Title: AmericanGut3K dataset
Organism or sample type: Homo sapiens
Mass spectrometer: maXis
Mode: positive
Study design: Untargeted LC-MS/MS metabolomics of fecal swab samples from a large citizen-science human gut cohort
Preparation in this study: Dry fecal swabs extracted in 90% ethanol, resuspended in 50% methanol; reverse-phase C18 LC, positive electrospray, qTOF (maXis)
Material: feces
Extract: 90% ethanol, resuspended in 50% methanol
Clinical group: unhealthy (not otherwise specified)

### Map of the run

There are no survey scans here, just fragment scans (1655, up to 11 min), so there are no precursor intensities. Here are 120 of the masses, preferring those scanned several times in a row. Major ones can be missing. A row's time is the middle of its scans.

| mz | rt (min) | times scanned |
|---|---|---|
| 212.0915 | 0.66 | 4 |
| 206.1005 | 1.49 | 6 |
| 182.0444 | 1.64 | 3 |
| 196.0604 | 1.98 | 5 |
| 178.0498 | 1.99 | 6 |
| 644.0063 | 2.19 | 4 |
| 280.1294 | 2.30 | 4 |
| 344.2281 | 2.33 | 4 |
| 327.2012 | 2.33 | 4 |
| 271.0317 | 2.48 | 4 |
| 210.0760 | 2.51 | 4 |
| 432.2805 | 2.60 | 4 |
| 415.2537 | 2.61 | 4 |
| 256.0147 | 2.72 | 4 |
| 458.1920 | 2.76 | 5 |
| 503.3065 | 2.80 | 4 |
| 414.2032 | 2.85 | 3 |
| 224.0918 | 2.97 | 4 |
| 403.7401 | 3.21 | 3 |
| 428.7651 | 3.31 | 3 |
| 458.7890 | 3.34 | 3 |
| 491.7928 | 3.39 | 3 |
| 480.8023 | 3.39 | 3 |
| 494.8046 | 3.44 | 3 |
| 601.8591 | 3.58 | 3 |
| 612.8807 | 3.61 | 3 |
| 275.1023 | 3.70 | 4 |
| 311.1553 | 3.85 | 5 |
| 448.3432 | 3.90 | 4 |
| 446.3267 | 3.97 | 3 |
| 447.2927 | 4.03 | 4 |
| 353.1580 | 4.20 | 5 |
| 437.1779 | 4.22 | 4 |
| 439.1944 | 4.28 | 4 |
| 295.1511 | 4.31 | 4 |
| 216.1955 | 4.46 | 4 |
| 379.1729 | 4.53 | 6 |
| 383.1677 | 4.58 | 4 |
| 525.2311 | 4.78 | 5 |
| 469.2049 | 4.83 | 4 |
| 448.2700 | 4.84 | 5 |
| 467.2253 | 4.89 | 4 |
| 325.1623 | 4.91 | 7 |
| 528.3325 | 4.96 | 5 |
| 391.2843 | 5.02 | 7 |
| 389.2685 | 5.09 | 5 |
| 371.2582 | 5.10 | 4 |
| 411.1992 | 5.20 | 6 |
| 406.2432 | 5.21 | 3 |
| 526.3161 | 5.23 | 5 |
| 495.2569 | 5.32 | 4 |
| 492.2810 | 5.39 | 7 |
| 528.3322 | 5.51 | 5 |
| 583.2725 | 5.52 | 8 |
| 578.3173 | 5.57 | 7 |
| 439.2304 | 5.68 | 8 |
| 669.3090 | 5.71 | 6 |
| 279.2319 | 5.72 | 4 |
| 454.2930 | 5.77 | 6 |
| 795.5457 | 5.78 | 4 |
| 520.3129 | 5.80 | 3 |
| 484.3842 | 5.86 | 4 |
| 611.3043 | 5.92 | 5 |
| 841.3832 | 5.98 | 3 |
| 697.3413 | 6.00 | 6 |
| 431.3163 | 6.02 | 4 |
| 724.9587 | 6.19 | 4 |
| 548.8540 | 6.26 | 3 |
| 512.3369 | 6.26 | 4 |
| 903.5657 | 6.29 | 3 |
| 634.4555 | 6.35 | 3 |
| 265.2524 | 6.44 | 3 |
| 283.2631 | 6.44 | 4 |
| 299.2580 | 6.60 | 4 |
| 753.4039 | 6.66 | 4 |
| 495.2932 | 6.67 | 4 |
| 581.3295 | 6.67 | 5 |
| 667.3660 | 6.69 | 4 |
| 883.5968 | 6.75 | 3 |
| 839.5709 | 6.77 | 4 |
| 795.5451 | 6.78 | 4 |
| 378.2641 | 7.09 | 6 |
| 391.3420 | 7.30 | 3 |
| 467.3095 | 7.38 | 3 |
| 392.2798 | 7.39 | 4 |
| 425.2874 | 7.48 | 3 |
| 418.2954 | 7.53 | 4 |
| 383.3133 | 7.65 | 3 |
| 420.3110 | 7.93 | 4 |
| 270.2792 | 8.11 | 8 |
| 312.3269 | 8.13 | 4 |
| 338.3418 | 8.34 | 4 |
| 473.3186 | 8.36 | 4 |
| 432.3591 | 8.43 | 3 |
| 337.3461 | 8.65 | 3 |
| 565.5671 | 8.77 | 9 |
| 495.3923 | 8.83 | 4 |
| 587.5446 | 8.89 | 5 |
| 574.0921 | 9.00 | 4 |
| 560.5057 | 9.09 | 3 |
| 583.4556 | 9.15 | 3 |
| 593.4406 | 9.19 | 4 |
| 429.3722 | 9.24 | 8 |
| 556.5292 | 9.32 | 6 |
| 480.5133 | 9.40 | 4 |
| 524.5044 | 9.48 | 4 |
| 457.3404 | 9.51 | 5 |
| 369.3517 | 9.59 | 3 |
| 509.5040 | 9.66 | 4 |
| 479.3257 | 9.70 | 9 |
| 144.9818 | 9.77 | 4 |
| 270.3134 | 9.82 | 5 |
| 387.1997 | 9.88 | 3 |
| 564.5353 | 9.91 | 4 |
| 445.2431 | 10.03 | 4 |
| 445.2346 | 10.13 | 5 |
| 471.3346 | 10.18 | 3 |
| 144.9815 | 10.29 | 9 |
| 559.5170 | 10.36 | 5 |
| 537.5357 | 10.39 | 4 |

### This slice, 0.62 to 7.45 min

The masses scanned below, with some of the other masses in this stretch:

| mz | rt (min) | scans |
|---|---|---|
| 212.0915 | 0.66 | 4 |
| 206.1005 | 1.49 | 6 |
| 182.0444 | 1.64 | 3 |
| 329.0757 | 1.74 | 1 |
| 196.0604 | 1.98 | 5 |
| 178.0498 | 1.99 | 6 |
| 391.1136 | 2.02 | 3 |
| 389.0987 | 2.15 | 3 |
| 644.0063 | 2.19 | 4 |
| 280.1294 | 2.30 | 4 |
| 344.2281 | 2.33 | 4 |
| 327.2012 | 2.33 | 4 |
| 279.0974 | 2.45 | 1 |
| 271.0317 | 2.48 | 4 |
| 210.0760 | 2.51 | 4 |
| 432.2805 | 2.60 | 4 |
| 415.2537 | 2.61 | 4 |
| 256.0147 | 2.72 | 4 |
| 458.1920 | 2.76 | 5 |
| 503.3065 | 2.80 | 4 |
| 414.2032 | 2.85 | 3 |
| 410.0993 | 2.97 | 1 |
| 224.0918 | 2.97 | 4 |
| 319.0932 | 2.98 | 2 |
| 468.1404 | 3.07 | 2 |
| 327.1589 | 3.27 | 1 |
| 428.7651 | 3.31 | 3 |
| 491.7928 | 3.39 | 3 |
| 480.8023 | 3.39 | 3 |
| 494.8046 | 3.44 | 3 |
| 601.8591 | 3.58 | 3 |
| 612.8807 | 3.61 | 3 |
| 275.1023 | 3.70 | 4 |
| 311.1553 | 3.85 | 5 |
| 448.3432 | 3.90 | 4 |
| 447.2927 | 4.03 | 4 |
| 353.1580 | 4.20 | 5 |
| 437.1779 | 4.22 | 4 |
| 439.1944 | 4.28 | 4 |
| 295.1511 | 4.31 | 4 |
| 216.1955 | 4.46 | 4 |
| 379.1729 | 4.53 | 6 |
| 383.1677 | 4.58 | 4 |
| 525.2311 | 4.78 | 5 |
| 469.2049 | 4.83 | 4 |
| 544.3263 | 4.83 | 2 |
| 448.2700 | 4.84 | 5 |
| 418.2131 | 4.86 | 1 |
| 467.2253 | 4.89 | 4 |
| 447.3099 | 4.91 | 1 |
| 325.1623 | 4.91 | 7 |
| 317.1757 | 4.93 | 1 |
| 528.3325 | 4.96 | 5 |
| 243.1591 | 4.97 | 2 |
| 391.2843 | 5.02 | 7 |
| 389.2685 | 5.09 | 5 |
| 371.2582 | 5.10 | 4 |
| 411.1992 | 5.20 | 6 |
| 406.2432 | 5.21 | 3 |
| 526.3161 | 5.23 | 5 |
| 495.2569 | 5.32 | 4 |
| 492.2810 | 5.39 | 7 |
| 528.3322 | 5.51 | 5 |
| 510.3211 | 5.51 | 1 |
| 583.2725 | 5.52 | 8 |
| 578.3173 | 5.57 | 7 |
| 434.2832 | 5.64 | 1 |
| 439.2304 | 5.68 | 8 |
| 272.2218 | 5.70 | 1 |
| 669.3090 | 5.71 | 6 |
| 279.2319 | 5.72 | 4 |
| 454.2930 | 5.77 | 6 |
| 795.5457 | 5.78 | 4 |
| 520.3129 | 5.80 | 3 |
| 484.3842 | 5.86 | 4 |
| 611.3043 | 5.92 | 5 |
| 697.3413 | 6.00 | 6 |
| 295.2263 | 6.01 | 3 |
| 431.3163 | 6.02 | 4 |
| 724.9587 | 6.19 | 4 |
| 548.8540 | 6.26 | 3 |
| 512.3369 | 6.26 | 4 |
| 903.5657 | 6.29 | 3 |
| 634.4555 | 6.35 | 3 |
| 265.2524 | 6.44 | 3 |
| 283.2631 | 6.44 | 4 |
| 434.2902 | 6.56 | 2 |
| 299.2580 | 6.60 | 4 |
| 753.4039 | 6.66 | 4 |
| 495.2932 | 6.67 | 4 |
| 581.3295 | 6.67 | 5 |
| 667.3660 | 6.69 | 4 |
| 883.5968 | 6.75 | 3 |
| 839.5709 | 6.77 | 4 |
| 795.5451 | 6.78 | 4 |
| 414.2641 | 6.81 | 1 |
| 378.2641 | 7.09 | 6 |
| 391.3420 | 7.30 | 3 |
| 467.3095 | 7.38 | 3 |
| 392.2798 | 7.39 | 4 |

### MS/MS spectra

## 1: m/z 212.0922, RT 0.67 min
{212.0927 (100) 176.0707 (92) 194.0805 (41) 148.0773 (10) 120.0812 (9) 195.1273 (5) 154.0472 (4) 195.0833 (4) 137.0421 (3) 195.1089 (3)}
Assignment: Tentatively CC(O)CNc1cc(C(=O)O)ccc1O (C10H13NO4, [M+H]+). Likely class: Benzene and substituted derivatives.
Structure candidates for C10H13NO4 [M+H]+, most likely first:
69% CC(O)CNc1cc(C(=O)O)ccc1O
31% none of these
Assigned peaks:
212.0927: C10H14NO4+ (precursor)
194.0805: C10H12NO3+ (loss of H2O)
176.0707: C10H10NO2+ (loss of 2 H2O)
120.0812: C8H10N+ (loss of C2H4O4)

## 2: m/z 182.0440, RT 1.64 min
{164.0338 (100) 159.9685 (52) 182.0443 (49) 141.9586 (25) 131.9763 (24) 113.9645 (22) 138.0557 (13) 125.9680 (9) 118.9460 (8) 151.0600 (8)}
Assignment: The ion is C8H8NO4+. A better scan would help confirm this.

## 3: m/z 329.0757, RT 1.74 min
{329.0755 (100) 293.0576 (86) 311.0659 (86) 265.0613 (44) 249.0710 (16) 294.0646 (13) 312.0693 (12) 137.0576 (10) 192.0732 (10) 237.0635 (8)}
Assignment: Ion formula probably C16H13N2O6+. A better scan would help confirm this.
Assigned peaks:
329.0755: C16H13N2O6+ (precursor)
311.0659: C16H11N2O5+ (loss of H2O)
294.0646: C16H10N2O4+•
265.0613: C15H9N2O3+ (loss of CH2O2 + H2O)

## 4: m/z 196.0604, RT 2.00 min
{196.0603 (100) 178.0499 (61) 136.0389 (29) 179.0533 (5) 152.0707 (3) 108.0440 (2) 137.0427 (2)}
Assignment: The ion is C9H10NO4+.
Assigned peaks:
196.0603: C9H10NO4+ (precursor)
178.0499: C9H8NO3+ (loss of H2O)
152.0707: C8H10NO2+ (loss of CO2)
136.0389: C7H6NO2+ (loss of C2H4O2)

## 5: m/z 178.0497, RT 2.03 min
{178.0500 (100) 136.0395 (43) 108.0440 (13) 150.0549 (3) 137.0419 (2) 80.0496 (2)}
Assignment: The ion is C9H8NO3+. Likely class: Benzene and substituted derivatives.
Assigned peaks:
178.0500: C9H8NO3+ (precursor)
150.0549: C8H8NO2+ (loss of CO)
136.0395: C7H6NO2+ (loss of C2H2O)
108.0440: C6H6NO+ (loss of C3H2O2)
80.0496: C5H6N+ (loss of C4H2O3)

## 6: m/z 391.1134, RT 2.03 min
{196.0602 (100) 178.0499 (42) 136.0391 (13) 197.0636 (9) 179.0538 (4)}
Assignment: The ion is C18H19N2O8+. Likely class: Benzene and substituted derivatives.
Assigned peaks:
196.0602: C9H10NO4+
178.0499: C9H8NO3+
136.0391: C7H6NO2+

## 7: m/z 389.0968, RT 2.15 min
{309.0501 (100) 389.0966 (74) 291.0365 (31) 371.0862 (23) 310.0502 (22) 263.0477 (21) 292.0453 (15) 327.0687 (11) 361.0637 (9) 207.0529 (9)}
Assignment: Ion C18H17N2O8+, likely [M+H]+ of C18H16N2O8; structure open.
Assigned peaks:
389.0966: C18H17N2O8+ (precursor)
371.0862: C18H15N2O7+ (loss of H2O)
309.0501: C16H9N2O5+
292.0453: C13H10NO7+ (loss of C5H7NO)
291.0365: C13H9NO7+•

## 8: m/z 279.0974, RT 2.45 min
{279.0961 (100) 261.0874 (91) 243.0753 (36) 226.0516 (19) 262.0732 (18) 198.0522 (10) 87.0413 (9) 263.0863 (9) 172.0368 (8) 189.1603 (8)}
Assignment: Ion C13H15N2O5+, likely [M+H]+ of C13H14N2O5; structure open.
Assigned peaks:
279.0961: C13H15N2O5+ (precursor)
261.0874: C13H13N2O4+ (loss of H2O)
243.0753: C13H11N2O3+ (loss of 2 H2O)
198.0522: C9H10O5+•

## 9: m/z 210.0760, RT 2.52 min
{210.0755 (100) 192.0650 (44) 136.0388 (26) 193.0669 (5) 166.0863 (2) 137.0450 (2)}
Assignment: The ion is C10H12NO4+. Likely class: Benzene and substituted derivatives.
Assigned peaks:
210.0755: C10H12NO4+ (precursor)
192.0650: C10H10NO3+ (loss of H2O)
166.0863: C9H12NO2+ (loss of CO2)
136.0388: C7H6NO2+ (loss of C3H6O2)

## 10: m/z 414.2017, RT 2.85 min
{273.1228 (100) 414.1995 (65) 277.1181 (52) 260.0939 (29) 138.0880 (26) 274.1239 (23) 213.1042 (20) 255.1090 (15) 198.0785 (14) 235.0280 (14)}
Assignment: Ion formula probably C22H28N3O5+.
Structure candidates for C22H27N3O5 [M+H]+, most likely first:
20% COc1cc2c(=O)c(C(=O)O)cn(C3CC3)c2c(OC)c1N1CC2CCCNC2C1
80% none of these
Assigned peaks:
414.1995: C22H28N3O5+ (precursor)
277.1181: C14H17N2O4+
273.1228: C15H17N2O3+
255.1090: C12H17NO5+•
198.0785: C12H10N2O+•
138.0880: C3H12N3O3+

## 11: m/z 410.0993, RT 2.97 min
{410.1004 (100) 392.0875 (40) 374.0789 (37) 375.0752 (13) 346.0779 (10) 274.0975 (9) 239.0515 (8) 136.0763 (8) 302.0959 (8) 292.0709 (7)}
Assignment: Ion C20H16N3O7+, likely [M+H]+ of C20H15N3O7; structure open. A better scan would help confirm this.
Assigned peaks:
410.1004: C20H16N3O7+ (precursor)
392.0875: C20H14N3O6+ (loss of H2O)
374.0789: C20H12N3O5+ (loss of 2 H2O)
346.0779: C16H14N2O7+•
292.0709: C16H10N3O3+
274.0975: C17H12N3O+
136.0763: C8H10NO+

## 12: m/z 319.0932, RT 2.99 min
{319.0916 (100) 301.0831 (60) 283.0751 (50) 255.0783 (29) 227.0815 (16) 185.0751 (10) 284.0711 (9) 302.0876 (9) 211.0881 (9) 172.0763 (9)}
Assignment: Ion formula probably C15H15N2O6+. A better scan would help confirm this.
Assigned peaks:
319.0916: C15H15N2O6+ (precursor)
301.0831: C15H13N2O5+ (loss of H2O)
227.0815: C13H11N2O2+ (loss of C2H4O4)
172.0763: C11H10NO+

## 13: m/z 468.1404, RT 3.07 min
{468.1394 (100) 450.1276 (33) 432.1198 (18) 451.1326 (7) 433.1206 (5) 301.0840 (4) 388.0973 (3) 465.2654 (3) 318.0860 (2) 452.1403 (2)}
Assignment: Neutral losses: H2O to 450.1276, 2 H2O to 432.1198. No formula scored well. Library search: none.

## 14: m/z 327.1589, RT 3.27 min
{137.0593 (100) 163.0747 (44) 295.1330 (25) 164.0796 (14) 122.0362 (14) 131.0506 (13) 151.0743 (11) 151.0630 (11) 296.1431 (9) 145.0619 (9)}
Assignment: Ion C20H23O4+, likely [M+H]+ of C20H22O4; structure open.
Structure candidates for C20H26O6 [M+H-2H2O]+, most likely first:
16% Secoisolariciresinol, COc1cc(CC(CO)C(CO)Cc2ccc(O)c(OC)c2)ccc1O
84% none of these
Assigned peaks:
295.1330: C19H19O3+ (loss of CH4O)
163.0747: C10H11O2+
151.0743: C9H11O2+
137.0593: C8H9O2+
122.0362: C7H6O2+•

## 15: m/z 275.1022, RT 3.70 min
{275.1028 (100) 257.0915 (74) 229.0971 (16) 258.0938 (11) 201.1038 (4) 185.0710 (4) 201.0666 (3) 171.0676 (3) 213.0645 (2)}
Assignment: Ion C14H15N2O4+, likely [M+H]+ of C14H14N2O4; structure open. Likely class: Pyridines and derivatives.
Assigned peaks:
275.1028: C14H15N2O4+ (precursor)
257.0915: C14H13N2O3+ (loss of H2O)
229.0971: C13H13N2O2+ (loss of CH2O2)
185.0710: C11H9N2O+ (loss of C3H6O3)

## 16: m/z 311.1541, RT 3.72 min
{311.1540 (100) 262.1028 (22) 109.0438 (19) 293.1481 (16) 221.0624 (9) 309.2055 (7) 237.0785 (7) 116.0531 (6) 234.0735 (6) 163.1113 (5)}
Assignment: Tentatively N-desmethyl-citalopram, CNCCCC1(c2ccc(F)cc2)OCc2cc(C#N)ccc21 (C19H19FN2O, [M+H]+).

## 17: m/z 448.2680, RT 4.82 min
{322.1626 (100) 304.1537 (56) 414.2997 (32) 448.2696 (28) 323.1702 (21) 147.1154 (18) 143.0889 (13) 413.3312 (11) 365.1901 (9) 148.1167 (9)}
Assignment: No formula scored well. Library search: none.

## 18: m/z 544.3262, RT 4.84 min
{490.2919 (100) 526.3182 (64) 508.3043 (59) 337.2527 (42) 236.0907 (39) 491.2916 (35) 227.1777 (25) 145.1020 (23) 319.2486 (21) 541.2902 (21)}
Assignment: Ion formula probably C31H46NO7+. Likely class: Steroids and steroid derivatives.
Assigned peaks:
526.3182: C31H44NO6+ (loss of H2O)
508.3043: C31H42NO5+ (loss of 2 H2O)
337.2527: C24H33O+
319.2486: C17H35O5+
236.0907: C12H14NO4+
145.1020: C11H13+

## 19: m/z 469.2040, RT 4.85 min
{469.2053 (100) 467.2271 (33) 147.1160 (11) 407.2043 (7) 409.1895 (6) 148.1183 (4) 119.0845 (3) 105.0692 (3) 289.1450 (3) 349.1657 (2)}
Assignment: Ion formula probably C21H34NaO10+. A better scan would help confirm this.

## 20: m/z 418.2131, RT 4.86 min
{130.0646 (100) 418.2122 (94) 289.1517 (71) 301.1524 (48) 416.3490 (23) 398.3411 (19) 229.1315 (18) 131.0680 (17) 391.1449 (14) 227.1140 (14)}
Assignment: Ion formula probably C25H28N3O3+. A better scan would help confirm this.

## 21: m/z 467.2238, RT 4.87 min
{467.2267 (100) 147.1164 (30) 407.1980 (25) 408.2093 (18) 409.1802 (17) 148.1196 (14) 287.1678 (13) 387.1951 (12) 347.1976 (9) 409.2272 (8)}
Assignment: Ion formula probably C22H36NaO9+. A better scan would help confirm this.

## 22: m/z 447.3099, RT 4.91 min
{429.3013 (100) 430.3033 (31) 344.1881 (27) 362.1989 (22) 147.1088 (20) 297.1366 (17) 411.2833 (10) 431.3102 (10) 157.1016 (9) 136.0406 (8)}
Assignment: Ion C27H43O5+, likely [M+H]+ of C27H42O5; structure open. Much of the strong signal is not assigned to this ion.

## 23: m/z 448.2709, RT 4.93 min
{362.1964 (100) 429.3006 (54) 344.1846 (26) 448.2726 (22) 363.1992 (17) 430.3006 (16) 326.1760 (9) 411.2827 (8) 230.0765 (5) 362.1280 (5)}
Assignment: Ion formula probably C25H38NO6+. This spectrum alone may not be enough to confirm it.
Assigned peaks:
448.2726: C25H38NO6+ (precursor)
362.1964: C20H28NO5+ (loss of C5H10O)
344.1846: C20H26NO4+

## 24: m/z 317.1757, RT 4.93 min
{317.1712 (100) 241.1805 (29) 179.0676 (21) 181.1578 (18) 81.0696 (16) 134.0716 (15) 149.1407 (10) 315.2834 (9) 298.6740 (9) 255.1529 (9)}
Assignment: Low-mass fragments fit 81.0696 C6H9+. No formula scored well. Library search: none.

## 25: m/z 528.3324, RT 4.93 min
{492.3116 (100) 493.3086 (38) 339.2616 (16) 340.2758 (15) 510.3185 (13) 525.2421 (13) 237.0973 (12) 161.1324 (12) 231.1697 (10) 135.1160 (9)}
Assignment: Ion C31H46NO6+, likely [M+H]+ of C31H45NO6; structure open. Likely class: Steroids and steroid derivatives. A better scan would help confirm this.
Structure candidates for C31H45NO6 [M+H]+, most likely first:
11% CC(CCC(=O)Nc1ccc(O)c(C(=O)O)c1)C1CCC2C3CCC4CC(O)CCC4(C)C3CC(O)C12C (in silico)
7% CC(CCC(=O)Nc1ccc(O)c(C(=O)O)c1)C1CCC2C3C(O)CC4CC(O)CCC4(C)C3CCC12C
82% none of these
Assigned peaks:
510.3185: C31H44NO5+ (loss of H2O)
492.3116: C31H42NO4+ (loss of 2 H2O)
340.2758: C24H36O+•
161.1324: C12H17+
135.1160: C10H15+

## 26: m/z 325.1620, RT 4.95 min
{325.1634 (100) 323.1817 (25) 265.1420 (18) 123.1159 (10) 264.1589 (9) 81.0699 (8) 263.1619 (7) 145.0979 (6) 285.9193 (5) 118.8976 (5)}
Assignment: Ion formula probably C15H26NaO6+.

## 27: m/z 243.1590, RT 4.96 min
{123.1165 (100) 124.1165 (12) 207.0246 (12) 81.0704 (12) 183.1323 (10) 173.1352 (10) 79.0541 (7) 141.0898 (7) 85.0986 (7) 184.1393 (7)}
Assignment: Ion C13H23O4+, likely [M+H]+ of C13H22O4; structure open. A better scan would help confirm this.
Assigned peaks:
123.1165: C9H15+
81.0704: C6H9+
79.0541: C6H7+

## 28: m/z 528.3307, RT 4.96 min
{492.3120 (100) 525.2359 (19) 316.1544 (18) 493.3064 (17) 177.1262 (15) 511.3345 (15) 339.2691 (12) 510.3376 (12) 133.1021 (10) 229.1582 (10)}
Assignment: Ion formula probably C31H46NO6+. Likely class: Steroids and steroid derivatives.
Structure candidates for C31H45NO6 [M+H]+, most likely first:
14% CC(CCC(=O)Nc1ccc(O)c(C(=O)O)c1)C1CCC2C3C(O)CC4CC(O)CCC4(C)C3CCC12C
9% CC(CCC(=O)OCc1ccc([N+](=O)[O-])cc1)C1CCC2C3C(O)CC4CC(O)CCC4(C)C3CCC12C
77% none of these
Assigned peaks:
492.3120: C31H42NO4+ (loss of 2 H2O)
339.2691: C24H35O+
316.1544: C18H22NO4+
229.1582: C16H21O+
177.1262: C12H17O+

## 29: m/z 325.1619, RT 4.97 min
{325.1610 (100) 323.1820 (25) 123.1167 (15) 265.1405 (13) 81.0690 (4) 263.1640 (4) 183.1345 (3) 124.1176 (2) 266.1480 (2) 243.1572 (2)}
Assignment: Ion C15H26NaO6+, likely [M+Na]+ of C15H26O6; structure open.
Structure candidates for C15H26O6 [M+Na]+, most likely first:
8% 2,2-bis(acetyloxymethyl)heptyl acetate, CCCCCC(COC(C)=O)(COC(C)=O)COC(C)=O
8% (3,6-diacetyloxy-2,4-dimethylheptyl) acetate, CC(=O)OCC(C)C(OC(C)=O)C(C)CC(C)OC(C)=O
84% none of these
Assigned peaks:
325.1610: C15H26NaO6+ (precursor)
265.1405: C13H22NaO4+ (loss of C2H4O2)
243.1572: C11H24NaO4+ (loss of C4H2O2)
183.1345: C9H20NaO2+
123.1167: C9H15+
81.0690: C6H9+

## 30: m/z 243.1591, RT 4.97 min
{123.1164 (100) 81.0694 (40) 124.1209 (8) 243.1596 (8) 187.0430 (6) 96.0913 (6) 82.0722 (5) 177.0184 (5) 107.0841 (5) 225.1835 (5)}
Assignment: Ion C13H23O4+, likely [M+H]+ of C13H22O4; structure open. A better scan would help confirm this.
Assigned peaks:
243.1596: C13H23O4+ (precursor)
123.1164: C9H15+
81.0694: C6H9+

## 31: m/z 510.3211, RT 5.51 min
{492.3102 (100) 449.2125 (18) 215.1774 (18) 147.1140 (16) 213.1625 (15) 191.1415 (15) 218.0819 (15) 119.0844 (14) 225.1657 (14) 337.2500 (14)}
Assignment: Ion C31H44NO5+, likely [M+H-H2O]+ of C31H45NO6; structure open. A better scan would help confirm this.
Structure candidates for C31H45NO6 [M+H-H2O]+, most likely first:
13% CC(CCC(=O)Nc1ccc(O)c(C(=O)O)c1)C1CCC2C3CCC4CC(O)CCC4(C)C3CC(O)C12C (in silico)
87% none of these
Assigned peaks:
492.3102: C31H42NO4+ (loss of H2O)
218.0819: C12H12NO3+
213.1625: C16H21+
119.0844: C9H11+

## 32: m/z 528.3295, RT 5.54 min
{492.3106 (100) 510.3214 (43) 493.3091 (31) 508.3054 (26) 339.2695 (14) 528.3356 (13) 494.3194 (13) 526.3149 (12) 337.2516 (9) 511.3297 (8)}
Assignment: Appears at about the same time as scan 31, and the two masses fit one molecule, C31H45NO6, as [M+H-H2O]+ there and [M+H]+ here. That would make the ion C31H46NO6+.
Structure candidates for C31H45NO6 [M+H]+, most likely first:
12% CC(CCC(=O)Nc1ccc(O)c(C(=O)O)c1)C1CCC2C3CCC4CC(O)CCC4(C)C3CC(O)C12C (in silico)
7% CC(CCC(=O)Nc1ccc(O)c(C(=O)O)c1)C1CCC2C3C(O)CC4CC(O)CCC4(C)C3CCC12C
81% none of these
Assigned peaks:
528.3356: C31H46NO6+ (precursor)
510.3214: C31H44NO5+ (loss of H2O)
492.3106: C31H42NO4+ (loss of 2 H2O)
339.2695: C24H35O+
337.2516: C24H33O+

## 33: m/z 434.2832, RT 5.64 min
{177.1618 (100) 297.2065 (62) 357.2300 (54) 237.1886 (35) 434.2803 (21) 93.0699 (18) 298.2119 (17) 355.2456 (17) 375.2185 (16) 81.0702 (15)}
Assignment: Low-mass fragments fit 93.0699 C7H9+, 81.0702 C6H9+. No formula scored well. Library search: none.

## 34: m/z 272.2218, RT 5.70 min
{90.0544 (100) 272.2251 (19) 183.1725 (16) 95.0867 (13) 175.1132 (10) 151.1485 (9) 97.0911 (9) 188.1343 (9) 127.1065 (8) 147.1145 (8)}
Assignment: Ion C15H30NO3+, likely [M+H]+ of C15H29NO3; structure open. Likely class: Carboxylic acids and derivatives.
Structure candidates for C15H29NO3 [M+H]+, most likely first:
14% 2-(dodecanoylamino)propanoic acid, CCCCCCCCCCCC(=O)NC(C)C(=O)O
11% N-Dodecanoyl-N-methylglycine, CCCCCCCCCCCC(=O)N(C)CC(=O)O
75% none of these
Assigned peaks:
151.1485: C11H19+
90.0544: C3H8NO2+

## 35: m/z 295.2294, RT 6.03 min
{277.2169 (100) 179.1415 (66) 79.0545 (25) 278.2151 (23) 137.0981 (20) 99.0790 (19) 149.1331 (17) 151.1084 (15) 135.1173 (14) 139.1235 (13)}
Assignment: Low-mass fragments fit 79.0545 C6H7+. No formula scored well. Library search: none.

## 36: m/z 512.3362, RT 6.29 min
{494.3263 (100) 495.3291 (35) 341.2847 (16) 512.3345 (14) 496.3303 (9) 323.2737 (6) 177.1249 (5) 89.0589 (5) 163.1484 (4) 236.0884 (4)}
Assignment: Ion C31H46NO5+, likely [M+H]+ of C31H45NO5; structure open. Likely class: Steroids and steroid derivatives.
Structure candidates for C31H45NO5 [M+H]+, most likely first:
15% CC(CCC(=O)Nc1ccc(O)c(C(=O)O)c1)C1CCC2C3CCC4CC(O)CCC4(C)C3CCC12C (in silico)
3% CC(CCC(=O)Nc1ccc(O)c(C(=O)O)c1)C1CCC2C3C(O)CC4CCCCC4(C)C3CCC12C
82% none of these
Assigned peaks:
494.3263: C31H44NO4+ (loss of H2O)
341.2847: C24H37O+
323.2737: C24H35+
163.1484: C12H19+

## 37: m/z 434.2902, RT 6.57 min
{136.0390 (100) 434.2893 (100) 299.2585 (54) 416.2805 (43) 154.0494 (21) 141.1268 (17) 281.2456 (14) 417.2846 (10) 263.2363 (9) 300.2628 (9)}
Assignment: The ion is C25H40NO5+. Likely class: Benzene and substituted derivatives.
Assigned peaks:
434.2893: C25H40NO5+ (precursor)
416.2805: C25H38NO4+ (loss of H2O)
299.2585: C18H35O3+
281.2456: C18H33O2+
263.2363: C18H31O+
154.0494: C7H8NO3+
141.1268: C9H17O+
136.0390: C7H6NO2+

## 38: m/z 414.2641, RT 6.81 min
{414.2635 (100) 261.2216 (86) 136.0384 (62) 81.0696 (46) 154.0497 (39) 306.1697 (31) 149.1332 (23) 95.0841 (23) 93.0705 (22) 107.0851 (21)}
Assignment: Likely the lipid FA 18:3 amide of 5-aminosalicylic acid (C25H35NO4, [M+H]+).
Assigned peaks:
414.2635: C25H36NO4+ (precursor)
306.1697: C17H24NO4+
261.2216: C18H29O+
154.0497: C7H8NO3+
149.1332: C11H17+
136.0384: C7H6NO2+
107.0851: C8H11+
93.0705: C7H9+
81.0696: C6H9+

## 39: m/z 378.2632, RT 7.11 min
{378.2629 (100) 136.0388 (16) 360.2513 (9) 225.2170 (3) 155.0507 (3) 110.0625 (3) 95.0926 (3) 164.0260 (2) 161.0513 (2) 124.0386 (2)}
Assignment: The ion is C22H36NO4+.
Assigned peaks:
378.2629: C22H36NO4+ (precursor)
360.2513: C22H34NO3+ (loss of H2O)
136.0388: C7H6NO2+
124.0386: C6H6NO2+

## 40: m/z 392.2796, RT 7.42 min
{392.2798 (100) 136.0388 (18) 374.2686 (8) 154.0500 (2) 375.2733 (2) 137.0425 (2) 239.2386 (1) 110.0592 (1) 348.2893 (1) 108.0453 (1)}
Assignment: The ion is C23H38NO4+. Likely class: Benzene and substituted derivatives.
Assigned peaks:
392.2798: C23H38NO4+ (precursor)
374.2686: C23H36NO3+ (loss of H2O)
348.2893: C22H38NO2+ (loss of CO2)
154.0500: C7H8NO3+
136.0388: C7H6NO2+
110.0592: C6H8NO+
108.0453: C6H6NO+

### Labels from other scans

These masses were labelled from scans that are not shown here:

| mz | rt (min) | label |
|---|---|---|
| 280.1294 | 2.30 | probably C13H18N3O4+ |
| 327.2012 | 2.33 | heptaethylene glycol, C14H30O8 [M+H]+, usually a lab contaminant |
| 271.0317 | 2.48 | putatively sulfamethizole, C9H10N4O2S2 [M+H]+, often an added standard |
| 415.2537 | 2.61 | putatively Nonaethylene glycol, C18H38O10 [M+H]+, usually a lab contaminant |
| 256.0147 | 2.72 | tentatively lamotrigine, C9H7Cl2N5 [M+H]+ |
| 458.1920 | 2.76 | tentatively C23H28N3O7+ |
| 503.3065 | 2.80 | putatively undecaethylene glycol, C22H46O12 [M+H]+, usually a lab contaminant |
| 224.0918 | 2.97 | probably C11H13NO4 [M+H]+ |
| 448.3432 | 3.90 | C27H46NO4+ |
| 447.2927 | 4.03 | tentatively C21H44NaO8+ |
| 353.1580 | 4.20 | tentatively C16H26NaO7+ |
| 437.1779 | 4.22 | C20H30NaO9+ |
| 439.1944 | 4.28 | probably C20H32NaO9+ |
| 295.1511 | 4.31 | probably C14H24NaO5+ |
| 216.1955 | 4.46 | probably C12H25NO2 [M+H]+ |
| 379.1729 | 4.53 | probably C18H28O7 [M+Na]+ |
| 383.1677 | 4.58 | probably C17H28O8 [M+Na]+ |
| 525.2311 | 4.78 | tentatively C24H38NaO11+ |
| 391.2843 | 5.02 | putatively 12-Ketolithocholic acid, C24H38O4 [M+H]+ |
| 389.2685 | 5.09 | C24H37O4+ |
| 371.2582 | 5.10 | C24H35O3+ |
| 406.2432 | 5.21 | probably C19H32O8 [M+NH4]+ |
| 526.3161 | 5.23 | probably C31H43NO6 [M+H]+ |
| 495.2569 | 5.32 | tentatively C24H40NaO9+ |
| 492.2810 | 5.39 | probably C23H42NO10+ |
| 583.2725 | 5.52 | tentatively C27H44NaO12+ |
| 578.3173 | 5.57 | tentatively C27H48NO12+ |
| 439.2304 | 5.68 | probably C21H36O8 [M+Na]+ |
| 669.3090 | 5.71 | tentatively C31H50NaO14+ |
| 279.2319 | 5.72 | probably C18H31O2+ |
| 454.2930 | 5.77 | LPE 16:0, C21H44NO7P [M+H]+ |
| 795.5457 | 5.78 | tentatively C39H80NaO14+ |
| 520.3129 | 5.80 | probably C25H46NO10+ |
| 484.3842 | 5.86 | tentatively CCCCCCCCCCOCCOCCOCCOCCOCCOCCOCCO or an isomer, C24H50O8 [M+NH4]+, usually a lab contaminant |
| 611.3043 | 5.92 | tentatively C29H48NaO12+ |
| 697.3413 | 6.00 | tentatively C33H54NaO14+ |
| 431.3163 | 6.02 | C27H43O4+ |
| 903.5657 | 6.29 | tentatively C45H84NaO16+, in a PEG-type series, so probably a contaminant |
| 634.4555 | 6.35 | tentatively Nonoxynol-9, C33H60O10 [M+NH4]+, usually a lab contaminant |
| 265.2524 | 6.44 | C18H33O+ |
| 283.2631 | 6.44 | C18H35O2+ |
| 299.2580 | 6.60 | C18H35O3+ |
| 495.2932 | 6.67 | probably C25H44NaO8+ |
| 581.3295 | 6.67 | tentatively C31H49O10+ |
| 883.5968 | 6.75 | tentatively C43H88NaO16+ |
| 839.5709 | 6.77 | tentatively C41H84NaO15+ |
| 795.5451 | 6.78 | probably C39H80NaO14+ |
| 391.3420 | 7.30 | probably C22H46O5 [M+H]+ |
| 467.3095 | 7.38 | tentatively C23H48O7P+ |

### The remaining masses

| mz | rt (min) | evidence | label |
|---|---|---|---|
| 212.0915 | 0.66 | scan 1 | tentatively CC(O)CNc1cc(C(=O)O)ccc1O, C10H13NO4 [M+H]+ |
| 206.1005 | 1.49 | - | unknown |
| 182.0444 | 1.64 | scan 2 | probably C8H8NO4+ |
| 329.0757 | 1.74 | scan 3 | tentatively C16H13N2O6+ |
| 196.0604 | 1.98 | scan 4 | C9H10NO4+ |
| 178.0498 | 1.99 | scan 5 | C9H8NO3+ |
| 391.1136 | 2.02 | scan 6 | C18H19N2O8+ |
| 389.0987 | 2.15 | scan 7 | probably C18H16N2O8 [M+H]+ |
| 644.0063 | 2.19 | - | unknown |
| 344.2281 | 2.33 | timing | probably [M+NH4]+ of the molecule that gives 327.2012 (heptaethylene glycol), usually a lab contaminant |
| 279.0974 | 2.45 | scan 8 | probably C13H14N2O5 [M+H]+ |
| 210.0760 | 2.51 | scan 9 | C10H12NO4+ |
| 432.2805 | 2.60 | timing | probably [M+NH4]+ of the molecule that gives 415.2537 (putatively Nonaethylene glycol), usually a lab contaminant |
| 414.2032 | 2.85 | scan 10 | tentatively C22H28N3O5+ |
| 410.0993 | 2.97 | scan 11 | probably C20H15N3O7 [M+H]+ |
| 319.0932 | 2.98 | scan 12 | tentatively C15H15N2O6+ |
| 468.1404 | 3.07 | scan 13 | unknown |
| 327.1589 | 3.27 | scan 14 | probably C20H22O4 [M+H]+ |
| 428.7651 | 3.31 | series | likely a PEG-type polymer or detergent, one of a series with steps of C2H4O |
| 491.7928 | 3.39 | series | likely a PEG-type polymer or detergent, one of a series with steps of C2H4O |
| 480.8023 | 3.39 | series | likely a PEG-type polymer or detergent, one of a series with steps of C2H4O |
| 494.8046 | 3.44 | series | likely a PEG-type polymer or detergent, one of a series with steps of C2H4O |
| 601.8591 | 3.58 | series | likely a PEG-type polymer or detergent, one of a series with steps of C2H4O |
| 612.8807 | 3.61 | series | likely a PEG-type polymer or detergent, one of a series with steps of C2H4O |
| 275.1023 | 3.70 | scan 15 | probably C14H14N2O4 [M+H]+ |
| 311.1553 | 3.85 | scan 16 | tentatively N-desmethyl-citalopram, C19H19FN2O [M+H]+ |
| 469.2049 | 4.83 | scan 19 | tentatively C21H34NaO10+ |
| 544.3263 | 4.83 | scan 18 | tentatively C31H46NO7+ |
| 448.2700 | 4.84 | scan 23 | tentatively C25H38NO6+ |
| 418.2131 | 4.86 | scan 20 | tentatively C25H28N3O3+ |
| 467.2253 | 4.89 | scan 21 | tentatively C22H36NaO9+ |
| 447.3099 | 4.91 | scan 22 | probably C27H42O5 [M+H]+ (the spectrum may be mixed) |
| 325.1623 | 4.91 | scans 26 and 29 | probably C15H26O6 [M+Na]+ |
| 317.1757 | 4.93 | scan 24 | unknown |
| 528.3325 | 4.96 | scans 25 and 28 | probably C31H45NO6 [M+H]+ |
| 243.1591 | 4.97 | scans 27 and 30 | probably C13H22O4 [M+H]+ |
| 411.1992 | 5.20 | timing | probably [M+Na]+ of the molecule that gives 406.2432 (C19H32O8) |
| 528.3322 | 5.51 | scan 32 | probably C31H45NO6 [M+H]+ |
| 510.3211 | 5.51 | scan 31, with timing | probably [M+H-H2O]+ of the molecule that gives 528.3322 (C31H45NO6) |
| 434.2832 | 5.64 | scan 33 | unknown |
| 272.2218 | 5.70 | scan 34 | probably C15H29NO3 [M+H]+ |
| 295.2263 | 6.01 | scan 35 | unknown |
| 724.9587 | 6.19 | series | likely a PEG-type polymer or detergent, one of a series with steps of C2H4O |
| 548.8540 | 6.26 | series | likely a PEG-type polymer or detergent, one of a series with steps of C2H4O |
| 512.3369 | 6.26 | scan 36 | probably C31H45NO5 [M+H]+ |
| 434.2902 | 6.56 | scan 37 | C25H40NO5+ |
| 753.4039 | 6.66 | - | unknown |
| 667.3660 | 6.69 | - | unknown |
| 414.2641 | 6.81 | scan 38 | likely FA 18:3 amide of 5-aminosalicylic acid, C25H35NO4 [M+H]+ |
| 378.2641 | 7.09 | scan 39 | C22H36NO4+ |
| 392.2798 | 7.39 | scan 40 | C23H38NO4+ |

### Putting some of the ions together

- At 2.33 min, 2 masses probably come from one molecule, heptaethylene glycol (C14H30O8), usually a lab contaminant: 327.2012 [M+H]+ and 344.2281 [M+NH4]+.
- At 2.61 min, 2 masses probably come from one molecule, putatively Nonaethylene glycol (C18H38O10), usually a lab contaminant: 415.2537 [M+H]+ and 432.2805 [M+NH4]+.
- At 5.21 min, 2 masses probably come from one molecule, C19H32O8: 406.2432 [M+NH4]+ and 411.1992 [M+Na]+.
- At 5.51 min, 2 masses probably come from one molecule, C31H45NO6: 528.3322 [M+H]+ and 510.3211 [M+H-H2O]+.